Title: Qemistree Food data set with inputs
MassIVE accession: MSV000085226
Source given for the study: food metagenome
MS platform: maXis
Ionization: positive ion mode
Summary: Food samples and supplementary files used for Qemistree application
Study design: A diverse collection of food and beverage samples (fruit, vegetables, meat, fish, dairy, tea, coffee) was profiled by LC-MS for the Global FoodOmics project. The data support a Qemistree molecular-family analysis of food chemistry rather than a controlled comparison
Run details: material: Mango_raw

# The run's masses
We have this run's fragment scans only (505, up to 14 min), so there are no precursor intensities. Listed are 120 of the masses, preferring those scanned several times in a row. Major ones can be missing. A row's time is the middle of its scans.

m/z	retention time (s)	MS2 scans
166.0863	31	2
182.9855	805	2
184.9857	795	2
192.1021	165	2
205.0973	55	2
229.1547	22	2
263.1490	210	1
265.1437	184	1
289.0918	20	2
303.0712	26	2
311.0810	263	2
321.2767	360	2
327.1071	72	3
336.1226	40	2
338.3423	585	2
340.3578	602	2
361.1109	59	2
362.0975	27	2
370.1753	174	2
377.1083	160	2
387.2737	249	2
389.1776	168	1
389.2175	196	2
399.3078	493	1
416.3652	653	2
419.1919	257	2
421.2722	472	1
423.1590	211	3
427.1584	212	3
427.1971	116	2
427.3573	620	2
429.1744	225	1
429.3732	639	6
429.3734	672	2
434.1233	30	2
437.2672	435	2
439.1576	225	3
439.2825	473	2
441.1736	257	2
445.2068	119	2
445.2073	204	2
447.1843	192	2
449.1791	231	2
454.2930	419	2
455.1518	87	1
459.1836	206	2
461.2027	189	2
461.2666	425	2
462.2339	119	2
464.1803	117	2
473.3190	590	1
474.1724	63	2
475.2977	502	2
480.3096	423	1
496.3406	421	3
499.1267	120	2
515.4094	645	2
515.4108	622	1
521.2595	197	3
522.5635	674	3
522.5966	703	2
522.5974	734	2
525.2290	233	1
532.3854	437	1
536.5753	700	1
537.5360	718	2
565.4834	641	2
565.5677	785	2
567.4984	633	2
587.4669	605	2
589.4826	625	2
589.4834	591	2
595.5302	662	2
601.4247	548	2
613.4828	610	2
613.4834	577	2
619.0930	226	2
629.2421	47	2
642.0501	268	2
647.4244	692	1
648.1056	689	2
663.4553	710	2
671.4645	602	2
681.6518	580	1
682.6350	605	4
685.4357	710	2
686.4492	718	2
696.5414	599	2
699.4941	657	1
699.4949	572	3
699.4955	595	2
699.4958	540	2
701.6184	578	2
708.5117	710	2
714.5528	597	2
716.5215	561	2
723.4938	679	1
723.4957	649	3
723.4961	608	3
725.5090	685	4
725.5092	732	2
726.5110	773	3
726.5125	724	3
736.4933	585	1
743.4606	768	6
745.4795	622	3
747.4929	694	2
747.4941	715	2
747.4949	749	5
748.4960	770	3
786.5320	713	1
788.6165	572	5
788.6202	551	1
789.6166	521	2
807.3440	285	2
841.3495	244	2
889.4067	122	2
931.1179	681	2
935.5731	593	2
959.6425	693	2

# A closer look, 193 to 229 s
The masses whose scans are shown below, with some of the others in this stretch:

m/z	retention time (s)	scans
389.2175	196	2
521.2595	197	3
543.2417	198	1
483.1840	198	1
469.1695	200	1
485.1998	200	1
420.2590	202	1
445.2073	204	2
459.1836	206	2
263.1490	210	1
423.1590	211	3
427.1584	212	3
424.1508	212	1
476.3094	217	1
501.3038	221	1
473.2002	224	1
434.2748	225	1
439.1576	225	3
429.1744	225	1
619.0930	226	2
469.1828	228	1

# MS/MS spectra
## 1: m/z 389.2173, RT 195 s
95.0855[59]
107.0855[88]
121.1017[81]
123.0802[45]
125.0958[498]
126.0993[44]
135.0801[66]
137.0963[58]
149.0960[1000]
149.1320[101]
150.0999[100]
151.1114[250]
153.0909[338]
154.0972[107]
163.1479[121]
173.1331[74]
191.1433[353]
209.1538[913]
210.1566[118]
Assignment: Likely formula C19H32O8 ([M+H]+, ion C19H33O8+). Class: Fatty Acyls.
Fragment ions: 95.0855 C7H11+ | 107.0855 C8H11+ | 121.1017 C9H13+ | 123.0802 C8H11O+ | 125.0958 C8H13O+ | 135.0801 C9H11O+ | 137.0963 C9H13O+ | 149.0960 C10H13O+ | 149.1320 C11H17+ | 151.1114 C10H15O+ | 153.0909 C9H13O2+ | 163.1479 C12H19+ | 173.1331 C13H17+ | 191.1433 C13H19O+ | 209.1538 C13H21O2+

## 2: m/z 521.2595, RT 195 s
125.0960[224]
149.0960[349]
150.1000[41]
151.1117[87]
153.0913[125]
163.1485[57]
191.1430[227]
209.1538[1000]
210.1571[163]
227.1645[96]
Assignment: Composition C24H41O12+; not identified further.
Fragment ions: 125.0960 C8H13O+ | 149.0960 C10H13O+ | 151.1117 C10H15O+ | 153.0913 C9H13O2+ | 163.1485 C12H19+ | 191.1430 C13H19O+ | 209.1538 C13H21O2+ | 227.1645 C13H23O3+

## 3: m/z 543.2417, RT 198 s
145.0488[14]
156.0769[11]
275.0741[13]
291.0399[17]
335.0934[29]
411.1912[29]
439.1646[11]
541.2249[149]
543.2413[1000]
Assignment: Composition C24H40NaO12+; not identified further. Another ion of the same compound would help confirm this.

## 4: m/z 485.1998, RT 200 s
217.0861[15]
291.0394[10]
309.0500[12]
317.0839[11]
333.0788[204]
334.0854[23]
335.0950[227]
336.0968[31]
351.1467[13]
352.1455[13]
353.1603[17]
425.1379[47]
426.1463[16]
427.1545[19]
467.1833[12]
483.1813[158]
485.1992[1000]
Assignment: Likely formula C21H34O11 ([M+Na]+, ion C21H34NaO11+).
Fragment ions: 217.0861 C13H13O3+ | 317.0839 C11H18NaO9+ | 333.0788 C11H18NaO10+ | 335.0950 C11H20NaO10+ | 353.1603 C18H25O7+ | 485.1992 C21H34NaO11+ precursor

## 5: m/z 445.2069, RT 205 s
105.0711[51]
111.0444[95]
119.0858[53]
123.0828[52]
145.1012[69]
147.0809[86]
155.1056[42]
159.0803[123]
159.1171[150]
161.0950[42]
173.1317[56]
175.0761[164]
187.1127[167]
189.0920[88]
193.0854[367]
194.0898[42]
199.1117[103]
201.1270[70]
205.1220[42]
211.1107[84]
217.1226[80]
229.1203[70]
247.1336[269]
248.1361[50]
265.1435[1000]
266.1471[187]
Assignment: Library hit: CC(C=CC1(O)C2(C)COC1(C)CC(OC1OC(CO)C(O)C(O)C1O)C2)=CC(=O)O; C21H32O10; [M+H]+. No standard was run, so an isomer is possible. Class: Lipids and lipid-like molecules / Prenol lipids.
Fragment ions: 111.0444 C6H7O2+ | 119.0858 C9H11+ | 145.1012 C11H13+ | 147.0809 C10H11O+ | 159.0803 C11H11O+ | 159.1171 C12H15+ | 173.1317 C13H17+ | 175.0761 C11H11O2+ | 187.1127 C13H15O+ | 189.0920 C12H13O2+ | 193.0854 C11H13O3+ | 199.1117 C14H15O+ | 201.1270 C14H17O+ | 205.1220 C13H17O2+ | 217.1226 C14H17O2+ | 247.1336 C15H19O3+ | 265.1435 C15H21O4+

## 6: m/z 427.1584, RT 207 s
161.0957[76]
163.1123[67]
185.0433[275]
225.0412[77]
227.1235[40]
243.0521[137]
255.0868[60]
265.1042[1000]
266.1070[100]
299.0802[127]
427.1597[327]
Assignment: Likely formula C18H28O10 ([M+Na]+, ion C18H28NaO10+).
Fragment ions: 161.0957 C11H13O+ | 163.1123 C11H15O+ | 255.0868 C12H15O6+ | 265.1042 C12H18NaO5+ | 427.1597 C18H28NaO10+ precursor

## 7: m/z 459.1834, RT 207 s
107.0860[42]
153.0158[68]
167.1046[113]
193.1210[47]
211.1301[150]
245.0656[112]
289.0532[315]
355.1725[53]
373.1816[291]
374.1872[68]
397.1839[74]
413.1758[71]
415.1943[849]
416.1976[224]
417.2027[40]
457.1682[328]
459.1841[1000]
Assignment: Likely formula C19H32O11 ([M+Na]+, ion C19H32NaO11+).
Fragment ions: 107.0860 C8H11+ | 153.0158 C5H6NaO4+ | 167.1046 C8H16NaO2+ | 211.1301 C10H20NaO3+ | 245.0656 C10H13O7+ | 289.0532 C9H14NaO9+ | 355.1725 C16H28NaO7+ | 397.1839 C18H30NaO8+ | 415.1943 C18H32NaO9+ | 459.1841 C19H32NaO11+ precursor

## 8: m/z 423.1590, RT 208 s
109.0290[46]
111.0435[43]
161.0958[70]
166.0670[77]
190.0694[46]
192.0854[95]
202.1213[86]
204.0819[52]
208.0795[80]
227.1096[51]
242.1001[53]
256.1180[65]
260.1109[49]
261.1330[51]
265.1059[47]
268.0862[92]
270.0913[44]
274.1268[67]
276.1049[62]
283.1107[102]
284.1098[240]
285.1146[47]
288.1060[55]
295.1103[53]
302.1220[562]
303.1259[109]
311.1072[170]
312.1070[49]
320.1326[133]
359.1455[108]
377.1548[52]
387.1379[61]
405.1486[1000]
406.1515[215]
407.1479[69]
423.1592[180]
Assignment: Likely formula C20H26N2O6S ([M+H]+, ion C20H27N2O6S+).
Fragment ions: 109.0290 C6H5O2+ | 111.0435 C6H7O2+ | 161.0958 C11H13O+ | 190.0694 C11H12NS+ | 208.0795 C11H14NOS+ | 227.1096 C12H19O2S+ | 242.1001 C15H16NS+ | 256.1180 C12H18NO5+ | 260.1109 C15H18NOS+ | 261.1330 C12H21O6+ | 268.0862 C9H18NO6S+ | 270.0913 C19H12NO+ | 274.1268 C16H20NOS+ | 276.1049 C15H18NO2S+ | 283.1107 C13H19N2O3S+ | 284.1098 C17H18NOS+ | 288.1060 C16H18NO2S+ | 295.1103 C14H19N2O3S+ | 302.1220 C17H20NO2S+ | 311.1072 C14H19N2O4S+ | 320.1326 C17H22NO3S+ | 387.1379 C20H23N2O4S+ | 405.1486 C20H25N2O5S+ | 423.1592 C20H27N2O6S+ precursor

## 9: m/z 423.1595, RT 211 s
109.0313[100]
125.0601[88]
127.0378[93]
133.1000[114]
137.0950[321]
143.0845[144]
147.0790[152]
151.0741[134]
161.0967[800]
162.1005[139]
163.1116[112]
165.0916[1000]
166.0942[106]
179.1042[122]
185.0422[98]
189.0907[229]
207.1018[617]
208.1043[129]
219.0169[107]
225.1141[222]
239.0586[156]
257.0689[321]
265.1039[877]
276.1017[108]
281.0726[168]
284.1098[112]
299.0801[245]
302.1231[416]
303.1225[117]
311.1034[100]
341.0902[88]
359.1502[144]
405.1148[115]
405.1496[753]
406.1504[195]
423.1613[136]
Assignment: Likely formula C20H26N2O6S ([M+H]+, ion C20H27N2O6S+). A better scan would help confirm this.
Fragment ions: 109.0313 C3H9O2S+ | 125.0601 C7H9O2+ | 161.0967 C11H13O+ | 163.1116 C11H15O+ | 165.0916 C10H13O2+ | 185.0422 C12H9S+ | 189.0907 C12H13O2+ | 207.1018 C12H15O3+ | 225.1141 C15H15NO+• | 239.0586 C8H15O6S+ | 257.0689 C14H11NO4+• | 265.1039 C18H17S+ | 276.1017 C18H14NO2+ | 281.0726 C13H15NO4S+• | 284.1098 C17H18NOS+ | 303.1225 C17H19O5+ | 311.1034 C17H15N2O4+ | 359.1502 C20H23O6+ | 405.1496 C20H25N2O5S+ | 423.1613 C20H27N2O6S+ precursor

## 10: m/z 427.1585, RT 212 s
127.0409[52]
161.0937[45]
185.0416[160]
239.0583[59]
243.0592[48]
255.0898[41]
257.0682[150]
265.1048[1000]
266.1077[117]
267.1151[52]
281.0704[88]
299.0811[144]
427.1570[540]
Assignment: Likely formula C18H28O10 ([M+Na]+, ion C18H28NaO10+).
Fragment ions: 161.0937 C9H14NaO+ | 185.0416 C6H10NaO5+ | 265.1048 C12H18NaO5+ | 427.1570 C18H28NaO10+ precursor

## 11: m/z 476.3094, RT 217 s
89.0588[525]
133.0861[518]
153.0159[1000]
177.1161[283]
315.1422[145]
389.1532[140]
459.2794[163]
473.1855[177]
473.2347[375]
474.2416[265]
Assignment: Ion formula probably C24H43N3NaO5+.
Fragment ions: 153.0159 C5H6NaO4+

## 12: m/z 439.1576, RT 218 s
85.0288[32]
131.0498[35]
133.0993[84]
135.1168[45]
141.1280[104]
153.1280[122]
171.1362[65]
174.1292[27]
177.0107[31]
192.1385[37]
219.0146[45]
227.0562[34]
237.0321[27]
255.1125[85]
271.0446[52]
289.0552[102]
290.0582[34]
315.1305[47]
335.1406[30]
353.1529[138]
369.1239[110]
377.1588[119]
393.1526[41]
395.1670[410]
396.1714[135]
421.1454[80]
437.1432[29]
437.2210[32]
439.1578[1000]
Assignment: Ion formula probably C19H28NaO10+.
Fragment ions: 85.0288 C4H5O2+ | 131.0498 C9H7O+ | 135.1168 C10H15+ | 141.1280 C9H17O+ | 153.1280 C10H17O+ | 219.0146 C7H7O8+ | 271.0446 C11H11O8+ | 289.0552 C11H13O9+ | 377.1588 C18H26NaO7+ | 393.1526 C18H26NaO8+ | 395.1670 C18H28NaO8+ | 439.1578 C19H28NaO10+ precursor

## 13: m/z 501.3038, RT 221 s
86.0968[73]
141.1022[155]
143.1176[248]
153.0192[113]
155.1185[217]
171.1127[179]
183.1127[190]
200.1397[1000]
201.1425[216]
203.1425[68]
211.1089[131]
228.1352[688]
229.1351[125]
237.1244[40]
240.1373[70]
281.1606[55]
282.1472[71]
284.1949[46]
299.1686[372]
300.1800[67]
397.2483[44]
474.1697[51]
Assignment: Ion formula probably C22H41N6O7+.
Ranked candidates for C22H40N6O7 [M+H]+: 8% CCC(C)C(NC(=O)C(N)CC(N)=O)C(=O)NC(C)C(=O)NC(C(=O)NC(C)C(=O)O)C(C)CC (in silico) | 5% CCC(C)C(NC(=O)C(C)NC(=O)C(C)NC(=O)C(CCC(N)=O)NC(=O)C(N)C(C)C)C(=O)O | 87% other
Fragment ions: 86.0968 C5H12N+ | 141.1022 C7H13N2O+ | 143.1176 C7H15N2O+ | 153.0192 C7H5O4+ | 155.1185 C8H15N2O+ | 171.1127 C8H15N2O2+ | 183.1127 C9H15N2O2+ | 200.1397 C9H18N3O2+ | 203.1425 C14H19O+ | 228.1352 C10H18N3O3+ | 237.1244 C12H17N2O3+ | 300.1800 C15H26NO5+

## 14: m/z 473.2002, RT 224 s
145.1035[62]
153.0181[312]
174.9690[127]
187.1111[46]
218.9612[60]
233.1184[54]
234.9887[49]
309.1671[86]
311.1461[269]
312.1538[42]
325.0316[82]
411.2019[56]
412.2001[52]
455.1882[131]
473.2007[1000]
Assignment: Ion formula probably C20H34NaO11+.
Fragment ions: 153.0181 C7H5O4+ | 187.1111 C13H15O+ | 309.1671 C15H26NaO5+ | 311.1461 C14H24NaO6+ | 455.1882 C20H32NaO10+ | 473.2007 C20H34NaO11+ precursor

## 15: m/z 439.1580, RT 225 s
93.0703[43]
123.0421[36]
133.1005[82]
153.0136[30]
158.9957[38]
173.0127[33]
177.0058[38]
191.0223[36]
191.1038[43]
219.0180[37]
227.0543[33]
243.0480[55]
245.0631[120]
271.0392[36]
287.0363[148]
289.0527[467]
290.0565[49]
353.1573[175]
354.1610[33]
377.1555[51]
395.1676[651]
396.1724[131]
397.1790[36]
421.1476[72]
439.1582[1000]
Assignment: Likely formula C19H28O10 ([M+Na]+, ion C19H28NaO10+).
Fragment ions: 93.0703 C7H9+ | 123.0421 C5H8NaO2+ | 133.1005 C10H13+ | 191.1038 C10H16NaO2+ | 227.0543 C10H11O6+ | 243.0480 C8H12NaO7+ | 245.0631 C8H14NaO7+ | 289.0527 C9H14NaO9+ | 353.1573 C16H26NaO7+ | 395.1676 C18H28NaO8+ | 421.1476 C19H26NaO9+ | 439.1582 C19H28NaO10+ precursor

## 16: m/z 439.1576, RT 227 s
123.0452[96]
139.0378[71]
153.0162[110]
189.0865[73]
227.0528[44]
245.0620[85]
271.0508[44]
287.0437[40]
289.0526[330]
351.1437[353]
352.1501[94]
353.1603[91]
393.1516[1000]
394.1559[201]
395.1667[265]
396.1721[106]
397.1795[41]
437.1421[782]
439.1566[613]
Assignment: Likely formula C19H28O10 ([M+Na]+, ion C19H28NaO10+). A better scan would help confirm this.
Fragment ions: 153.0162 C5H6NaO4+ | 227.0528 C8H12NaO6+ | 289.0526 C9H14NaO9+ | 351.1437 C18H23O7+ | 353.1603 C18H25O7+ | 393.1516 C18H26NaO8+ | 395.1667 C18H28NaO8+ | 439.1566 C19H28NaO10+ precursor

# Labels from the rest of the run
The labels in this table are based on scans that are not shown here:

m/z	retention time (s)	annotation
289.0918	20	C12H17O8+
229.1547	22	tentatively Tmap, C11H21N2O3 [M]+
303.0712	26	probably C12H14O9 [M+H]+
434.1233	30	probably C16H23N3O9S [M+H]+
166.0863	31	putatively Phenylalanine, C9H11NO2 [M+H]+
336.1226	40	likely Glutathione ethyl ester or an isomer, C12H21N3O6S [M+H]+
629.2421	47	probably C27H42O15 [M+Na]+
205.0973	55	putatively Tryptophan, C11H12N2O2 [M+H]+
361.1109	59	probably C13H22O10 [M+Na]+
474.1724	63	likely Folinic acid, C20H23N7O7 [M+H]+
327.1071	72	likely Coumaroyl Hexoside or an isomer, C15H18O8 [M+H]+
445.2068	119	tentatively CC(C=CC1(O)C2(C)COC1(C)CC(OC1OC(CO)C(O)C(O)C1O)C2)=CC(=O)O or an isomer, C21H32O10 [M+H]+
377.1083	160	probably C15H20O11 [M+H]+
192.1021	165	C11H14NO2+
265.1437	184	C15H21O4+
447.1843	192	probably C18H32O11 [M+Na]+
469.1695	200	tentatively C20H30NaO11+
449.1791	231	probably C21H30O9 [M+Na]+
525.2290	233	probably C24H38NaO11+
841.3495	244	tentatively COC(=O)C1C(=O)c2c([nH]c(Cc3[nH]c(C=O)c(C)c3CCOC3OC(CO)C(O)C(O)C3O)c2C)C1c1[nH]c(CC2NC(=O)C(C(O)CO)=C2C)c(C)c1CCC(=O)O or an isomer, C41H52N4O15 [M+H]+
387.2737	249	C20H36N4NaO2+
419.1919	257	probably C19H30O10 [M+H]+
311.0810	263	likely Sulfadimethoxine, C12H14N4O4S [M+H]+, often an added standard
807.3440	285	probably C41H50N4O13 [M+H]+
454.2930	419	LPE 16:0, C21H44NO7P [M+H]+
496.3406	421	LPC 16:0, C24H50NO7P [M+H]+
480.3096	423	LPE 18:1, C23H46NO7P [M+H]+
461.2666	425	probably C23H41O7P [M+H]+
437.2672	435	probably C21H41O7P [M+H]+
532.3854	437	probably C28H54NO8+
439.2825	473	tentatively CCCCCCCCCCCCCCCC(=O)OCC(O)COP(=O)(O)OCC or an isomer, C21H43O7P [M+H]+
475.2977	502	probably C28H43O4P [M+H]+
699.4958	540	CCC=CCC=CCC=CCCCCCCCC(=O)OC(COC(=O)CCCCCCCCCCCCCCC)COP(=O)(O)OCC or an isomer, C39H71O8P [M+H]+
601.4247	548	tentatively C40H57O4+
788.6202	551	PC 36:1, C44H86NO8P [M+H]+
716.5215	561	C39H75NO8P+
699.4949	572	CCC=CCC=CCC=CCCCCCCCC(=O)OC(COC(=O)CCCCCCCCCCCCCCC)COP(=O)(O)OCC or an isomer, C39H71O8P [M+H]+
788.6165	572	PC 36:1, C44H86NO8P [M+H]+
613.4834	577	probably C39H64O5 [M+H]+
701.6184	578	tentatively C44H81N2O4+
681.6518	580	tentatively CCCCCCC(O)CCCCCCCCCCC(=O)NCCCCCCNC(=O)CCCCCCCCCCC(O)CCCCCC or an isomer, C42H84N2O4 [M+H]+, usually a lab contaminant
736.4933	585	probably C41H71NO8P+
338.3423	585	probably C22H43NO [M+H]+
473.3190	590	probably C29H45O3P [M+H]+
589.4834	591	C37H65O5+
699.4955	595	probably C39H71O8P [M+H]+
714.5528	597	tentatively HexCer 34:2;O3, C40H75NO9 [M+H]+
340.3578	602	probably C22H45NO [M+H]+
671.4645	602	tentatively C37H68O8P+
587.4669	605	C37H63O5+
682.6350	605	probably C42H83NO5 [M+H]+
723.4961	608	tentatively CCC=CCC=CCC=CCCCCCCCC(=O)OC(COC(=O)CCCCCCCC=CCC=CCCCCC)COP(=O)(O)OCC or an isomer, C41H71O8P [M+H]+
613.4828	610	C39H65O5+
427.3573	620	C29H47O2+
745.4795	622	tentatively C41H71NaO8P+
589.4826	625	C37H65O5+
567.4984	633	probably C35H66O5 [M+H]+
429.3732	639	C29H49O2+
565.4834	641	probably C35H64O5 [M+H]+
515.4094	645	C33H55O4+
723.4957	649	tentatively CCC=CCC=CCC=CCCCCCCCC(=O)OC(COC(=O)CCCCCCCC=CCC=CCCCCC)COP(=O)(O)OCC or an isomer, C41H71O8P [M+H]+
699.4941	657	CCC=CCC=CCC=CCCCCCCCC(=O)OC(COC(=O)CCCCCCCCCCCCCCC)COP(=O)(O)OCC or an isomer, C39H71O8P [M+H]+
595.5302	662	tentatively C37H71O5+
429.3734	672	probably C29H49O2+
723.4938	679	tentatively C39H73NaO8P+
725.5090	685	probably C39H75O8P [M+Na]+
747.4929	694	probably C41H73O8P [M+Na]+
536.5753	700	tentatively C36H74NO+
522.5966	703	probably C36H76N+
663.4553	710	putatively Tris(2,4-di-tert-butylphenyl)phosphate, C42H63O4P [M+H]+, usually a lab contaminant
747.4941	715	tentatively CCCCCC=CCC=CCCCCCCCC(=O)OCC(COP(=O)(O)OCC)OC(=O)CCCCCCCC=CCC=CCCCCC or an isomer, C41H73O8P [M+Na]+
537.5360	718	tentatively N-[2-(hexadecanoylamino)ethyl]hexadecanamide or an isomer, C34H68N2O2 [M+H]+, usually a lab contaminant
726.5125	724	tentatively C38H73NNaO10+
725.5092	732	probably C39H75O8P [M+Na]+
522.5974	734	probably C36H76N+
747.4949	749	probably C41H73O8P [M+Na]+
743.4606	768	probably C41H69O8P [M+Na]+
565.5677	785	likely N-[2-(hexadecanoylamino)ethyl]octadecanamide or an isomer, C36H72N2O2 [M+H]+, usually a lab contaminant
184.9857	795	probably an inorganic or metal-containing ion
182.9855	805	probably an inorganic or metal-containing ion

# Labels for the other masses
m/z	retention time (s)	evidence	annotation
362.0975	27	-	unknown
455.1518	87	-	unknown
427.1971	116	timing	probably [M+H-H2O]+ of the molecule that gives 445.2068 (C21H32O10)
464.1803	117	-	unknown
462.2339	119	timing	probably [M+NH4]+ of the molecule that gives 445.2068 (C21H32O10)
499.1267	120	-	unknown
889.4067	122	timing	probably [2M+H]+ of the molecule that gives 445.2068 (C21H32O10)
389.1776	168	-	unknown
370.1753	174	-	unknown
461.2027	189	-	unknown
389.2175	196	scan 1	probably C19H32O8 [M+H]+
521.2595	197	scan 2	C24H41O12+
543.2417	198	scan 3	probably C24H40NaO12+
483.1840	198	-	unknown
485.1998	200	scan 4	probably C21H34O11 [M+Na]+
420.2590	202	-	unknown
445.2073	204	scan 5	putatively CC(C=CC1(O)C2(C)COC1(C)CC(OC1OC(CO)C(O)C(O)C1O)C2)=CC(=O)O or an isomer, C21H32O10 [M+H]+
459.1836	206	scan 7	probably C19H32O11 [M+Na]+
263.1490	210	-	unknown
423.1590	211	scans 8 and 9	probably C20H26N2O6S [M+H]+
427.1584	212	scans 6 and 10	probably C18H28O10 [M+Na]+
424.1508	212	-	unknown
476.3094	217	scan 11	tentatively C24H43N3NaO5+
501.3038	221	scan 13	tentatively C22H41N6O7+
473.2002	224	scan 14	tentatively C20H34NaO11+
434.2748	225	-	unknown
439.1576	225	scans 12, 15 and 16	probably C19H28O10 [M+Na]+
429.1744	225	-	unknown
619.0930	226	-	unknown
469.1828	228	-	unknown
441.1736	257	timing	probably [M+Na]+ of the molecule that gives 419.1919 (C19H30O10)
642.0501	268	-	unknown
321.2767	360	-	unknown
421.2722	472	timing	probably [M+H-H2O]+ of the molecule that gives 439.2825 (tentatively CCCCCCCCCCCCCCCC(=O)OCC(O)COP(=O)(O)OCC or an isomer)
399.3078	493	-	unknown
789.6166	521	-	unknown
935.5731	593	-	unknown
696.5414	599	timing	probably [M+H-H2O]+ of the molecule that gives 714.5528 (tentatively HexCer 34:2;O3)
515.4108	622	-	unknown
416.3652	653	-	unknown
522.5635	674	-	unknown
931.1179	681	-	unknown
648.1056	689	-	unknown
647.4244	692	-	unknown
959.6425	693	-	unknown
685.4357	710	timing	probably [M+Na]+ of the molecule that gives 663.4553 (putatively Tris(2,4-di-tert-butylphenyl)phosphate), usually a lab contaminant
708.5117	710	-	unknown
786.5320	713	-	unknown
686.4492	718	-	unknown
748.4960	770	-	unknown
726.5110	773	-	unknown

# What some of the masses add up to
- At 119 s, 4 masses probably come from one molecule, tentatively CC(C=CC1(O)C2(C)COC1(C)CC(OC1OC(CO)C(O)C(O)C1O)C2)=CC(=O)O or an isomer (C21H32O10): 445.2068 [M+H]+, 462.2339 [M+NH4]+, 427.1971 [M+H-H2O]+ and 889.4067 [2M+H]+.
- At 257 s, 2 masses probably come from one molecule, C19H30O10: 419.1919 [M+H]+ and 441.1736 [M+Na]+.
- At 473 s, 2 masses probably come from one molecule, tentatively CCCCCCCCCCCCCCCC(=O)OCC(O)COP(=O)(O)OCC or an isomer (C21H43O7P): 439.2825 [M+H]+ and 421.2722 [M+H-H2O]+.
- At 597 s, 2 masses probably come from one molecule, tentatively HexCer 34:2;O3 (C40H75NO9): 714.5528 [M+H]+ and 696.5414 [M+H-H2O]+.
- At 710 s, 2 masses probably come from one molecule, putatively Tris(2,4-di-tert-butylphenyl)phosphate (C42H63O4P), usually a lab contaminant: 663.4553 [M+H]+ and 685.4357 [M+Na]+.